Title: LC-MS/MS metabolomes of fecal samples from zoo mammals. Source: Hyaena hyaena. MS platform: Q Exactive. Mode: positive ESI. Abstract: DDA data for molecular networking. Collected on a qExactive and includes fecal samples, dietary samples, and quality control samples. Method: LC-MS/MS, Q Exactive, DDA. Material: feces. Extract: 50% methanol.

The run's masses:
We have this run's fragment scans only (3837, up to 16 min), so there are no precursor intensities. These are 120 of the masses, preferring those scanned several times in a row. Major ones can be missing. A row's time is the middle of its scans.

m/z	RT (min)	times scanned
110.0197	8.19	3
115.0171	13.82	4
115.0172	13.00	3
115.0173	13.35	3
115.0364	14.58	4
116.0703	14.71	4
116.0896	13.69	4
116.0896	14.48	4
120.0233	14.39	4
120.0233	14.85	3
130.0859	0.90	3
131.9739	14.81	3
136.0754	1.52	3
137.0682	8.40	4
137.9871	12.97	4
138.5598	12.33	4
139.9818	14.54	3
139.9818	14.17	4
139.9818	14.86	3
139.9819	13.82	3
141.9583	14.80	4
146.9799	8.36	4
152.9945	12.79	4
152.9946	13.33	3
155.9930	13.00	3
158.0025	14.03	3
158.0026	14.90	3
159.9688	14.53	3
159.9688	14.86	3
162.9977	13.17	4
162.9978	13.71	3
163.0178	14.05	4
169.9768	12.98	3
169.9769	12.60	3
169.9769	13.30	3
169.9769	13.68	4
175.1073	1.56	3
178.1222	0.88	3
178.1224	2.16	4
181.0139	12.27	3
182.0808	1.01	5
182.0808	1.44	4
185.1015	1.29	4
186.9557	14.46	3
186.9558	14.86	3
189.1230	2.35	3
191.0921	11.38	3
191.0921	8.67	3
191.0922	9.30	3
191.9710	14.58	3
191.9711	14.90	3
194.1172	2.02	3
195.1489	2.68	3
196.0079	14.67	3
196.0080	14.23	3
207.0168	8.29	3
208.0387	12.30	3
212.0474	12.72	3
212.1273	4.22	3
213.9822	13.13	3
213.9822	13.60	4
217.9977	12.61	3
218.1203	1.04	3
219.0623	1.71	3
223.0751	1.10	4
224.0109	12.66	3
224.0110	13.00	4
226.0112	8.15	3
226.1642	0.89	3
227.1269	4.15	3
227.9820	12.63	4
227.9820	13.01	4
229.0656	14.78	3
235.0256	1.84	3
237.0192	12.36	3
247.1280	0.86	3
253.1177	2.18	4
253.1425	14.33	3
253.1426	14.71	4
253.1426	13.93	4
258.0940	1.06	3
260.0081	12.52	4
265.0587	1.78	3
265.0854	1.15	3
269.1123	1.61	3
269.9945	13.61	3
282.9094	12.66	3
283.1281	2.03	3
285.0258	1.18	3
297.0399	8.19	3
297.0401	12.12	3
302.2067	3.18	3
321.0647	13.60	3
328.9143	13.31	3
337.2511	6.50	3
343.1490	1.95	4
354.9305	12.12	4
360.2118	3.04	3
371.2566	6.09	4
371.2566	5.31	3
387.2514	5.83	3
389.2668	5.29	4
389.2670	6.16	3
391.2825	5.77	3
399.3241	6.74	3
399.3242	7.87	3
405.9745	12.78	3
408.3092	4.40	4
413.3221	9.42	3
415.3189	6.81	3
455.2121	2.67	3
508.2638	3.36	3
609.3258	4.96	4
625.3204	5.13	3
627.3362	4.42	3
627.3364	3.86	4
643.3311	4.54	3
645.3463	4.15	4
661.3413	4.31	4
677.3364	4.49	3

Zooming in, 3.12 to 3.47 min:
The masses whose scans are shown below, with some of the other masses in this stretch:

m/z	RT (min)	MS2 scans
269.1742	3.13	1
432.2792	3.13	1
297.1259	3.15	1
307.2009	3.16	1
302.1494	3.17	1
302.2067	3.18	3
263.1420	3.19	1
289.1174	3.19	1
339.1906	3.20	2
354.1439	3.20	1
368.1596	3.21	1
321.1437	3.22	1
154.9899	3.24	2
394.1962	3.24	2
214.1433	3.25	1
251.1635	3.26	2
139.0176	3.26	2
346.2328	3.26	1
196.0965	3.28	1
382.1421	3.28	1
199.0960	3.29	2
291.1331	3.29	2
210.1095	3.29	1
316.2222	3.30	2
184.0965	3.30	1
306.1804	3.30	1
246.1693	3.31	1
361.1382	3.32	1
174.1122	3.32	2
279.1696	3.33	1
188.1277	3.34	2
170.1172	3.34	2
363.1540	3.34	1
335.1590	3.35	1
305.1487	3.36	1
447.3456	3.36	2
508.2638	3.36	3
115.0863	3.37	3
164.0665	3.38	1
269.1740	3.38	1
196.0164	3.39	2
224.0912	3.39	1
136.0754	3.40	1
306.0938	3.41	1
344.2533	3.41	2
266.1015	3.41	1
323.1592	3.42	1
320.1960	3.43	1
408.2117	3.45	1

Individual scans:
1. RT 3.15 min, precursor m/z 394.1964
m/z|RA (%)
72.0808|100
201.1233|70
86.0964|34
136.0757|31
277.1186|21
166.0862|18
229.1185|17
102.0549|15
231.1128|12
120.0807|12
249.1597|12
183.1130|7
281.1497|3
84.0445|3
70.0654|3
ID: [M+H]+ of C19H27N3O6; a weak lead is Val-Glu-Phe, CC(C)C(N)C(=O)NC(CCC(=O)O)C(=O)NC(Cc1ccccc1)C(=O)O or something close to it. (p = 0.69).
Fragment ions: 277.1186 = C14H17N2O4+; 249.1597 = C14H21N2O2+; 231.1128 = C13H15N2O2+; 229.1185 = C10H17N2O4+; 201.1233 = C9H17N2O3+; 183.1130 = C9H15N2O2+; 166.0862 = C9H12NO2+; 136.0757 = C8H10NO+; 120.0807 = C8H10N+; 102.0549 = C4H8NO2+; 86.0964 = C5H12N+; 72.0808 = C4H10N+

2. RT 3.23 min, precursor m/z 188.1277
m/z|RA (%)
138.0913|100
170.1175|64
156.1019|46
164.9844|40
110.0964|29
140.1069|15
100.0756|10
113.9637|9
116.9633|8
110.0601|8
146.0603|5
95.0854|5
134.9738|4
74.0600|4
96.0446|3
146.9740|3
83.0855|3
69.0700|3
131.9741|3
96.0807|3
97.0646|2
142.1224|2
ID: Ion C9H18NO3+, likely [M+H]+ of C9H17NO3; structure open. (p = 0.87).
Fragment ions: 170.1175 = C9H16NO2+; 156.1019 = C8H14NO2+; 140.1069 = C8H14NO+; 138.0913 = C8H12NO+; 110.0964 = C7H12N+; 110.0601 = C6H8NO+; 100.0756 = C5H10NO+; 95.0854 = C7H11+

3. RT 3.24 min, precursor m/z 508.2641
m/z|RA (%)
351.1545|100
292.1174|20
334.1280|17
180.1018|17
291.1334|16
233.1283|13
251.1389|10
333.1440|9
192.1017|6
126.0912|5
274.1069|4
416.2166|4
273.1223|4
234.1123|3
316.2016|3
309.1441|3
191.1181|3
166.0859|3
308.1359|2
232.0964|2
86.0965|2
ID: Ranked ion formulas (unconfirmed): C25H38N3O8+ 0.17. By mass alone: 126.0912 C7H12NO+.

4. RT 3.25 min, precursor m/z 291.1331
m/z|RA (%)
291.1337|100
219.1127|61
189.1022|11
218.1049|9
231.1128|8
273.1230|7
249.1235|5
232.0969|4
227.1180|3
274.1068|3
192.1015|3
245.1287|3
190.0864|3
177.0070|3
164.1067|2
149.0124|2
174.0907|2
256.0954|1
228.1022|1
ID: Composition C15H19N2O4+; not identified further. (p = 0.99).
Fragment ions: 291.1337 = C15H19N2O4+ precursor; 274.1068 = C15H16NO4+; 273.1230 = C15H17N2O3+; 249.1235 = C13H17N2O3+; 245.1287 = C14H17N2O2+; 232.0969 = C13H14NO3+; 231.1128 = C13H15N2O2+; 227.1180 = C14H15N2O+; 219.1127 = C12H15N2O2+; 218.1049 = C12H14N2O2+•; 192.1015 = C11H14NO2+; 190.0864 = C11H12NO2+; 189.1022 = C11H13N2O+

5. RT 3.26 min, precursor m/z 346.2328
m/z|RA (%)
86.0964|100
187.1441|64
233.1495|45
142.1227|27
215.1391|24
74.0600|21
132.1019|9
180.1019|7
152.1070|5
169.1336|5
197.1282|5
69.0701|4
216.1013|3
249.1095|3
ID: Ion C16H32N3O5+, likely [M+H]+ of C16H31N3O5; structure open. (p = 0.97). Likely class: Polypeptides.
Fragment ions: 233.1495 = C10H21N2O4+; 215.1391 = C10H19N2O3+; 197.1282 = C10H17N2O2+; 187.1441 = C9H19N2O2+; 180.1019 = C10H14NO2+; 169.1336 = C9H17N2O+; 152.1070 = C9H14NO+; 142.1227 = C8H16NO+; 132.1019 = C6H14NO2+; 86.0964 = C5H12N+; 74.0600 = C3H8NO+
Chance of each structure for C16H31N3O5 [M+H]+: Thr-Ile-Ile, CCC(C)C(NC(=O)C(NC(=O)C(N)C(C)O)C(C)CC)C(=O)O: 0.13; Thr-Ile-Leu, CCC(C)C(NC(=O)C(N)C(C)O)C(=O)NC(CC(C)C)C(=O)O: 0.07; Thr-Leu-Ile, CCC(C)C(NC(=O)C(CC(C)C)NC(=O)C(N)C(C)O)C(=O)O: 0.05; not listed: 0.75

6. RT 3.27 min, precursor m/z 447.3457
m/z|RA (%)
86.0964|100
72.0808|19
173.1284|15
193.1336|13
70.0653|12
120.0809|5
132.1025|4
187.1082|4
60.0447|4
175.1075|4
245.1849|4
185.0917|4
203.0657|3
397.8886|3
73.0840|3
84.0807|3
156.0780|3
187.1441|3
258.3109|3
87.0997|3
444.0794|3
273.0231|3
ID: By mass alone: 173.1284 C8H17N2O2+, 120.0809 C8H10N+, 86.0964 C5H12N+, 72.0808 C4H10N+, 70.0653 C4H8N+.

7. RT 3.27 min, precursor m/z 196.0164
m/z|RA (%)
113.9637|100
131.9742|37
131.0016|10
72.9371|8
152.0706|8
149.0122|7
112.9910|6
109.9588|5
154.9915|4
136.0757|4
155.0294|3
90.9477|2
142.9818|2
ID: Reads as iron adduct ion (FeC6H10N3O+). (p = 0.86)

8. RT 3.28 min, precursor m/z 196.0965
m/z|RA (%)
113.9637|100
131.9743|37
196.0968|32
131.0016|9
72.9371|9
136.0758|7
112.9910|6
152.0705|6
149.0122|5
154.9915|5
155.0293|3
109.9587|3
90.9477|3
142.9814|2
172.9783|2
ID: By mass alone: 152.0705 C8H10NO2+, 136.0758 C8H10NO+.

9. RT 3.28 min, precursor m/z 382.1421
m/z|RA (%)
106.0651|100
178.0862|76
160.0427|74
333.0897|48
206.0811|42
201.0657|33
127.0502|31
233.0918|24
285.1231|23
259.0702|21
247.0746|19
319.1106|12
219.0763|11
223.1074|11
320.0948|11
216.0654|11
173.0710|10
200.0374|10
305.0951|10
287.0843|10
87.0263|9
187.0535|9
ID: Ion C17H24N3O5S+, likely [M+H]+ of C17H23N3O5S; structure open. (p = 0.81).
Fragment ions: 333.0897 = C16H17N2O4S+; 320.0948 = C16H18NO4S+; 319.1106 = C16H19N2O3S+; 305.0951 = C15H17N2O3S+; 287.0843 = C15H15N2O2S+; 285.1231 = C16H17N2O3+; 247.0746 = C9H15N2O4S+; 233.0918 = C12H13N2O3+; 223.1074 = C11H15N2O3+; 219.0763 = C11H11N2O3+; 206.0811 = C11H12NO3+; 201.0657 = C11H9N2O2+; 200.0374 = C8H10NO3S+; 178.0862 = C10H12NO2+; 173.0710 = C10H9N2O+; 160.0427 = C6H10NO2S+; 127.0502 = C5H7N2O2+; 106.0651 = C7H8N+; 87.0263 = C4H7S+
Chance of each structure for C17H23N3O5S [M+H]+: COC(=O)C(NC(=O)C(N)c1ccccc1)C1NC(C(=O)O)C(C)(C)S1 (in silico): 0.14; not listed: 0.86

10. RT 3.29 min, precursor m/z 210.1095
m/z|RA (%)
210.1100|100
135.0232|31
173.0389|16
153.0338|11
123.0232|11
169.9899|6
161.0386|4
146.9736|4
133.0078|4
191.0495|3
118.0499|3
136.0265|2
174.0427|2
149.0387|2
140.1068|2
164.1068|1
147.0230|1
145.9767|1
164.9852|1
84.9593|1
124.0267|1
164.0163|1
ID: Appears at about the same time as scan 2, and the two masses fit one molecule, C9H17NO3, as [M+H]+ there and [M+Na]+ here. So this ion is probably C9H17NNaO3+.

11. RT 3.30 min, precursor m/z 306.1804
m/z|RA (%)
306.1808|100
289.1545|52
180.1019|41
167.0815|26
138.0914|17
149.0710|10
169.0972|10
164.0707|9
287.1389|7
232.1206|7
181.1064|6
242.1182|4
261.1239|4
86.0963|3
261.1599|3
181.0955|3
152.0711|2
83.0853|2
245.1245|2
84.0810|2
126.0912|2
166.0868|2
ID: Composition C16H24N3O3+; not identified further. (p = 0.98).
Fragment ions: 306.1808 = C16H24N3O3+ precursor; 289.1545 = C16H21N2O3+; 261.1599 = C15H21N2O2+; 261.1239 = C14H17N2O3+; 242.1182 = C15H16NO2+; 232.1206 = C13H16N2O2+•; 180.1019 = C10H14NO2+; 169.0972 = C8H13N2O2+; 167.0815 = C8H11N2O2+; 164.0707 = C9H10NO2+; 152.0711 = C8H10NO2+; 149.0710 = C8H9N2O+; 138.0914 = C8H12NO+; 86.0963 = C5H12N+; 83.0853 = C6H11+

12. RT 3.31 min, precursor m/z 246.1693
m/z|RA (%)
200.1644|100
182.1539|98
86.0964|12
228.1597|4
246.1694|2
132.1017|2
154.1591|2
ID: Composition C12H24NO4+; not identified further. (p = 1.00). Likely class: Carboxylic acids and derivatives.
Fragment ions: 246.1694 = C12H24NO4+ precursor; 200.1644 = C11H22NO2+; 182.1539 = C11H20NO+; 86.0964 = C5H12N+

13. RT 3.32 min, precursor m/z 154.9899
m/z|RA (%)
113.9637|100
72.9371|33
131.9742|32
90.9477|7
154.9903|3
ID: Likely inorganic or metal-containing ion. (p = 0.80)

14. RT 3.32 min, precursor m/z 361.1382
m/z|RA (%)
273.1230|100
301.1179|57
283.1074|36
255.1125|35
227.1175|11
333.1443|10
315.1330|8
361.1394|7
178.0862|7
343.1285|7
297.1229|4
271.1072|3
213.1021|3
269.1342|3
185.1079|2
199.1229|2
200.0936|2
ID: Ion C18H21N2O6+, likely [M+H]+ of C18H20N2O6; structure open. (p = 0.97).
Fragment ions: 361.1394 = C18H21N2O6+ precursor; 343.1285 = C18H19N2O5+; 333.1443 = C17H21N2O5+; 315.1330 = C17H19N2O4+; 301.1179 = C16H17N2O4+; 283.1074 = C16H15N2O3+; 273.1230 = C15H17N2O3+; 255.1125 = C15H15N2O2+; 227.1175 = C14H15N2O+; 178.0862 = C10H12NO2+
Chance of each structure for C18H20N2O6 [M+H]+: CC1=C(CCC(=O)O)C(=Cc2[nH]c(C=O)c(C)c2CCC(=O)O)NC1=O (in silico): 0.09; Cc1c(-c2[nH]c(C=O)c(CCC(=O)O)c2C)[nH]c(C=O)c1CCC(=O)O (in silico): 0.03; Cc1c(C=O)[nH]c(-c2[nH]c(C=O)c(C)c2CCC(=O)O)c1CCC(=O)O (in silico): 0.03; not listed: 0.85

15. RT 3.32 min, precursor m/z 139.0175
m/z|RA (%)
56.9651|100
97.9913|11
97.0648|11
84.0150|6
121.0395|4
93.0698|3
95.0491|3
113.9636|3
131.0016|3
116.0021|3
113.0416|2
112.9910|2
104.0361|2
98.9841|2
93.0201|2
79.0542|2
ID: Reads as calcium adduct ion (CaC4H7N2O+). (p = 0.92)

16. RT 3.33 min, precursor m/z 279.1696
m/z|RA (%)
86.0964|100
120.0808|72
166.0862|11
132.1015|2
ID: [M+H]+ of C15H22N2O3; a weak lead is H-Leu-Phe-OH, CC(C)CC(N)C(=O)NC(Cc1ccccc1)C(=O)O or something close to it. (p = 0.53).
Fragment ions: 166.0862 = C9H12NO2+; 120.0808 = C8H10N+; 86.0964 = C5H12N+

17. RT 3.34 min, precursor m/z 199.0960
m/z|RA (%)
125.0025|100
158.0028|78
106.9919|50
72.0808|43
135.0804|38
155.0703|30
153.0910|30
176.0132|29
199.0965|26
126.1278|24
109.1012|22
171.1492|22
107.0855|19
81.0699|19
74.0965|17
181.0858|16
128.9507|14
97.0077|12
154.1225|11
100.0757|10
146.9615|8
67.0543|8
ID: Best ion formula, uncertain: C10H15O4+. Much of the strong signal is not assigned to this ion.

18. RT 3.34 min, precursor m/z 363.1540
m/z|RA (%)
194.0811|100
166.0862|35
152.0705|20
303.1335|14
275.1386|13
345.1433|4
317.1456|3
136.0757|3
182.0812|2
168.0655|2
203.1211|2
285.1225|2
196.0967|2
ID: Best ion formula, uncertain: C18H23N2O6+. (p = 0.50).
Fragment ions: 345.1433 = C18H21N2O5+; 303.1335 = C16H19N2O4+; 275.1386 = C15H19N2O3+; 194.0811 = C10H12NO3+; 166.0862 = C9H12NO2+; 152.0705 = C8H10NO2+

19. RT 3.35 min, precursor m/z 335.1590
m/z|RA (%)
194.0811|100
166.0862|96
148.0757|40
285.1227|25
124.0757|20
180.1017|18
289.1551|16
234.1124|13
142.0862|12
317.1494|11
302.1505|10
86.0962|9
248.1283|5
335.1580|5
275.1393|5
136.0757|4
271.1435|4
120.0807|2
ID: Composition C17H23N2O5+; not identified further. (p = 0.97).
Fragment ions: 335.1580 = C17H23N2O5+ precursor; 317.1494 = C17H21N2O4+; 289.1551 = C16H21N2O3+; 285.1227 = C16H17N2O3+; 275.1393 = C15H19N2O3+; 248.1283 = C14H18NO3+; 234.1124 = C13H16NO3+; 194.0811 = C10H12NO3+; 180.1017 = C10H14NO2+; 166.0862 = C9H12NO2+; 148.0757 = C9H10NO+; 142.0862 = C7H12NO2+; 136.0757 = C8H10NO+; 124.0757 = C7H10NO+; 86.0962 = C5H12N+

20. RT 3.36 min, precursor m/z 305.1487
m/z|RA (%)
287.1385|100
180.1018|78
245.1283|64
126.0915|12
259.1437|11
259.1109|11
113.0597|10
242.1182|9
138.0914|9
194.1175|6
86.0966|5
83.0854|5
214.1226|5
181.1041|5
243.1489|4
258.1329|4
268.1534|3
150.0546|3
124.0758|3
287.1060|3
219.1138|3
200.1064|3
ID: Ion C16H21N2O4+, likely [M+H]+ of C16H20N2O4; structure open. (p = 0.93).
Fragment ions: 287.1385 = C16H19N2O3+; 259.1437 = C15H19N2O2+; 245.1283 = C14H17N2O2+; 243.1489 = C15H19N2O+; 242.1182 = C15H16NO2+; 214.1226 = C14H16NO+; 194.1175 = C11H16NO2+; 180.1018 = C10H14NO2+; 138.0914 = C8H12NO+; 126.0915 = C7H12NO+; 113.0597 = C6H9O2+; 86.0966 = C5H12N+; 83.0854 = C6H11+
Chance of each structure for C16H20N2O4 [M+H]+: CCC1=C(C=C2NC(=O)C(CCC(=O)O)=C2C)NC(=O)C1C: 0.07; CCC1C(=O)NC(C=C2NC(=O)C(CCC(=O)O)=C2C)=C1C: 0.07; not listed: 0.86

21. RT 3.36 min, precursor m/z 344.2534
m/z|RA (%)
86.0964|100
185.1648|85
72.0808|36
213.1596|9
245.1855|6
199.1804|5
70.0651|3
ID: Ion C17H34N3O4+, likely [M+H]+ of C17H33N3O4; structure open. (p = 0.99).
Fragment ions: 245.1855 = C12H25N2O3+; 213.1596 = C11H21N2O2+; 199.1804 = C11H23N2O+; 185.1648 = C10H21N2O+; 86.0964 = C5H12N+; 72.0808 = C4H10N+
Chance of each structure for C17H33N3O4 [M+H]+: Val-Ile-Ile, CCC(C)C(NC(=O)C(NC(=O)C(N)C(C)C)C(C)CC)C(=O)O: 0.06; Val-Ile-Leu, CCC(C)C(NC(=O)C(N)C(C)C)C(=O)NC(CC(C)C)C(=O)O: 0.04; Val-Leu-Ile, CCC(C)C(NC(=O)C(CC(C)C)NC(=O)C(N)C(C)C)C(=O)O: 0.03; not listed: 0.87

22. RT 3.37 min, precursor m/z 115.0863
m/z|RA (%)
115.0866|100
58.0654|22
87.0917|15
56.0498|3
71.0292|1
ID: [M+H]+ of C5H10N2O; best candidate, uncertain: 1,3-Dimethyl-2-imidazolidinone, CN1CCN(C)C1=O. (p = 0.68).
Fragment ions: 115.0866 = C5H11N2O+ precursor; 87.0917 = C4H11N2+; 58.0654 = C3H8N+; 56.0498 = C3H6N+
Chance of each structure for C5H10N2O [M+H]+: 1,3-Dimethyl-2-imidazolidinone, CN1CCN(C)C1=O: 0.68; 1-methylpiperazin-2-one, CN1CCNCC1=O: 0.07; not listed: 0.25

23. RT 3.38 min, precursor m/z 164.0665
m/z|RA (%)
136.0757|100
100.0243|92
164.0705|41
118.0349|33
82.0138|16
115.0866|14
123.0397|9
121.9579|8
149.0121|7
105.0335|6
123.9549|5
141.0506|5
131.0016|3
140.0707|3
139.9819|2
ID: No annotation.

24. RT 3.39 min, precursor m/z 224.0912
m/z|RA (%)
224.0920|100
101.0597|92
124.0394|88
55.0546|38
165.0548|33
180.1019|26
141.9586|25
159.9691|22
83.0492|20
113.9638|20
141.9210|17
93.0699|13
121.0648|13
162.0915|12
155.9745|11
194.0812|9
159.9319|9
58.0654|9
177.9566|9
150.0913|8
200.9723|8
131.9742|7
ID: Ion C11H14NO4+, likely [M]+ of C11H14NO4; structure open. (p = 0.73).
Fragment ions: 224.0920 = C11H14NO4+ precursor; 194.0812 = C10H12NO3+; 180.1019 = C10H14NO2+; 165.0548 = C9H9O3+; 162.0915 = C10H12NO+; 150.0913 = C9H12NO+; 124.0394 = C6H6NO2+; 121.0648 = C8H9O+; 101.0597 = C5H9O2+; 93.0699 = C7H9+; 83.0492 = C5H7O+; 58.0654 = C3H8N+; 55.0546 = C4H7+
Chance of each structure for C11H14NO4 [M]+: O=C(O)CCCC[n+]1cccc(C(=O)O)c1 (in silico): 0.15; not listed: 0.85

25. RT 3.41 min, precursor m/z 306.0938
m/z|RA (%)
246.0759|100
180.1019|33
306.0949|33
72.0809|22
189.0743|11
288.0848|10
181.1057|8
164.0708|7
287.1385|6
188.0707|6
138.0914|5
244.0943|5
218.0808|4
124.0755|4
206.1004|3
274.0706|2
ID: Ranked ion formulas (unconfirmed): C13H17NNaO6+ 0.27. By mass alone: 138.0914 C8H12NO+, 72.0809 C4H10N+.

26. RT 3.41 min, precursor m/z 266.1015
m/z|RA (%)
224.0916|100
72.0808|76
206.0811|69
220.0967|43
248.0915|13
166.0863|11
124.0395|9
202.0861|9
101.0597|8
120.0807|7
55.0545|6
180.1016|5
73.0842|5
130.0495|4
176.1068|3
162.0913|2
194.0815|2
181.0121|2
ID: Ion C13H16NO5+, likely [M+H]+ of C13H15NO5; structure open. (p = 0.97).
Fragment ions: 248.0915 = C13H14NO4+; 224.0916 = C11H14NO4+; 220.0967 = C12H14NO3+; 206.0811 = C11H12NO3+; 202.0861 = C12H12NO2+; 180.1016 = C10H14NO2+; 166.0863 = C9H12NO2+; 124.0395 = C6H6NO2+; 120.0807 = C8H10N+; 101.0597 = C5H9O2+; 72.0808 = C4H10N+; 55.0545 = C4H7+

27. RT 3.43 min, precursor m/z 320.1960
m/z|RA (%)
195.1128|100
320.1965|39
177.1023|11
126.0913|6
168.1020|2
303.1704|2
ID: Best ion formula, uncertain: C17H26N3O3+. Another ion of the same compound would help confirm this. (p = 0.52).
Fragment ions: 320.1965 = C17H26N3O3+ precursor; 195.1128 = C10H15N2O2+; 177.1023 = C10H13N2O+; 126.0913 = C7H12NO+

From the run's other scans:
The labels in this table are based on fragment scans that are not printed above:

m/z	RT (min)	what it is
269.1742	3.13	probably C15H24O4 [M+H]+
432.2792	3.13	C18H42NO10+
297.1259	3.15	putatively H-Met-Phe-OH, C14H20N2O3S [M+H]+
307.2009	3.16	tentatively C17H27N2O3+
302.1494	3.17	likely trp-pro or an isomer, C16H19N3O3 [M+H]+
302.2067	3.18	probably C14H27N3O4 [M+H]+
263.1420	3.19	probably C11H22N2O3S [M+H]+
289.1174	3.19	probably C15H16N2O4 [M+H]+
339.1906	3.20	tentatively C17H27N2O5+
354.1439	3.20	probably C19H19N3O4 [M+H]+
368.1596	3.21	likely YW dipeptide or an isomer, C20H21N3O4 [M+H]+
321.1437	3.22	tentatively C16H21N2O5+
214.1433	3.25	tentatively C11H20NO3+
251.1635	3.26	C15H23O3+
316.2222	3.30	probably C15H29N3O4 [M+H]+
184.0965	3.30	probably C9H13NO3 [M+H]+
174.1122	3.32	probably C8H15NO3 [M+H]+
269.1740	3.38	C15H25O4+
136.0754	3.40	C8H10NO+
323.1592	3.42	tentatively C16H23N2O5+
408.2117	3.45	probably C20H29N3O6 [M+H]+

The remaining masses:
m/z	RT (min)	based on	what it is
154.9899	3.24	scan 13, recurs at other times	probably an inorganic or metal-containing ion (perhaps background, or a peak's tail)
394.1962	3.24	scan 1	tentatively Val-Glu-Phe or an isomer, C19H27N3O6 [M+H]+
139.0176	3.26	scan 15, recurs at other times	probably a calcium adduct ion (perhaps background, or a peak's tail)
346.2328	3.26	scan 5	probably C16H31N3O5 [M+H]+
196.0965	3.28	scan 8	no label
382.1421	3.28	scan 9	probably C17H23N3O5S [M+H]+
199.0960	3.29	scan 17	tentatively C10H15O4+ (the spectrum may be mixed)
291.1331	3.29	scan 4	C15H19N2O4+
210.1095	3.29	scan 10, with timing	probably [M+Na]+ of the molecule that gives 188.1277 (C9H17NO3)
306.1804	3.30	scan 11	C16H24N3O3+
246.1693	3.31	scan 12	C12H24NO4+
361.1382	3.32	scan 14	probably C18H20N2O6 [M+H]+
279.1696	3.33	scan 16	tentatively H-Leu-Phe-OH or an isomer, C15H22N2O3 [M+H]+
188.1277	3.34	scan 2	probably C9H17NO3 [M+H]+
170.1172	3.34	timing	probably [M+H-H2O]+ of the molecule that gives 188.1277 (C9H17NO3)
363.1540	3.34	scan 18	tentatively C18H23N2O6+
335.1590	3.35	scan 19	C17H23N2O5+
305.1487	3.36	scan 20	probably C16H20N2O4 [M+H]+
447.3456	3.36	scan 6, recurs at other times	no label (perhaps background, or a peak's tail)
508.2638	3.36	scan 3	no label
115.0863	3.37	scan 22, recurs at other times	tentatively 1,3-Dimethyl-2-imidazolidinone, C5H10N2O [M+H]+ (perhaps background, or a peak's tail)
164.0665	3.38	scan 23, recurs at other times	no label (perhaps background, or a peak's tail)
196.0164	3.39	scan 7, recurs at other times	probably an iron adduct ion (perhaps background, or a peak's tail)
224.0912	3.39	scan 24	probably C11H14NO4 [M]+
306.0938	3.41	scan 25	no label
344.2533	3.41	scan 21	probably C17H33N3O4 [M+H]+
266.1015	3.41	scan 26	probably C13H15NO5 [M+H]+
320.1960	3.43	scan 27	tentatively C17H26N3O3+

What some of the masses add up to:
- At 3.34 min, 3 masses probably come from one molecule, C9H17NO3: 188.1277 [M+H]+, 210.1095 [M+Na]+ and 170.1172 [M+H-H2O]+.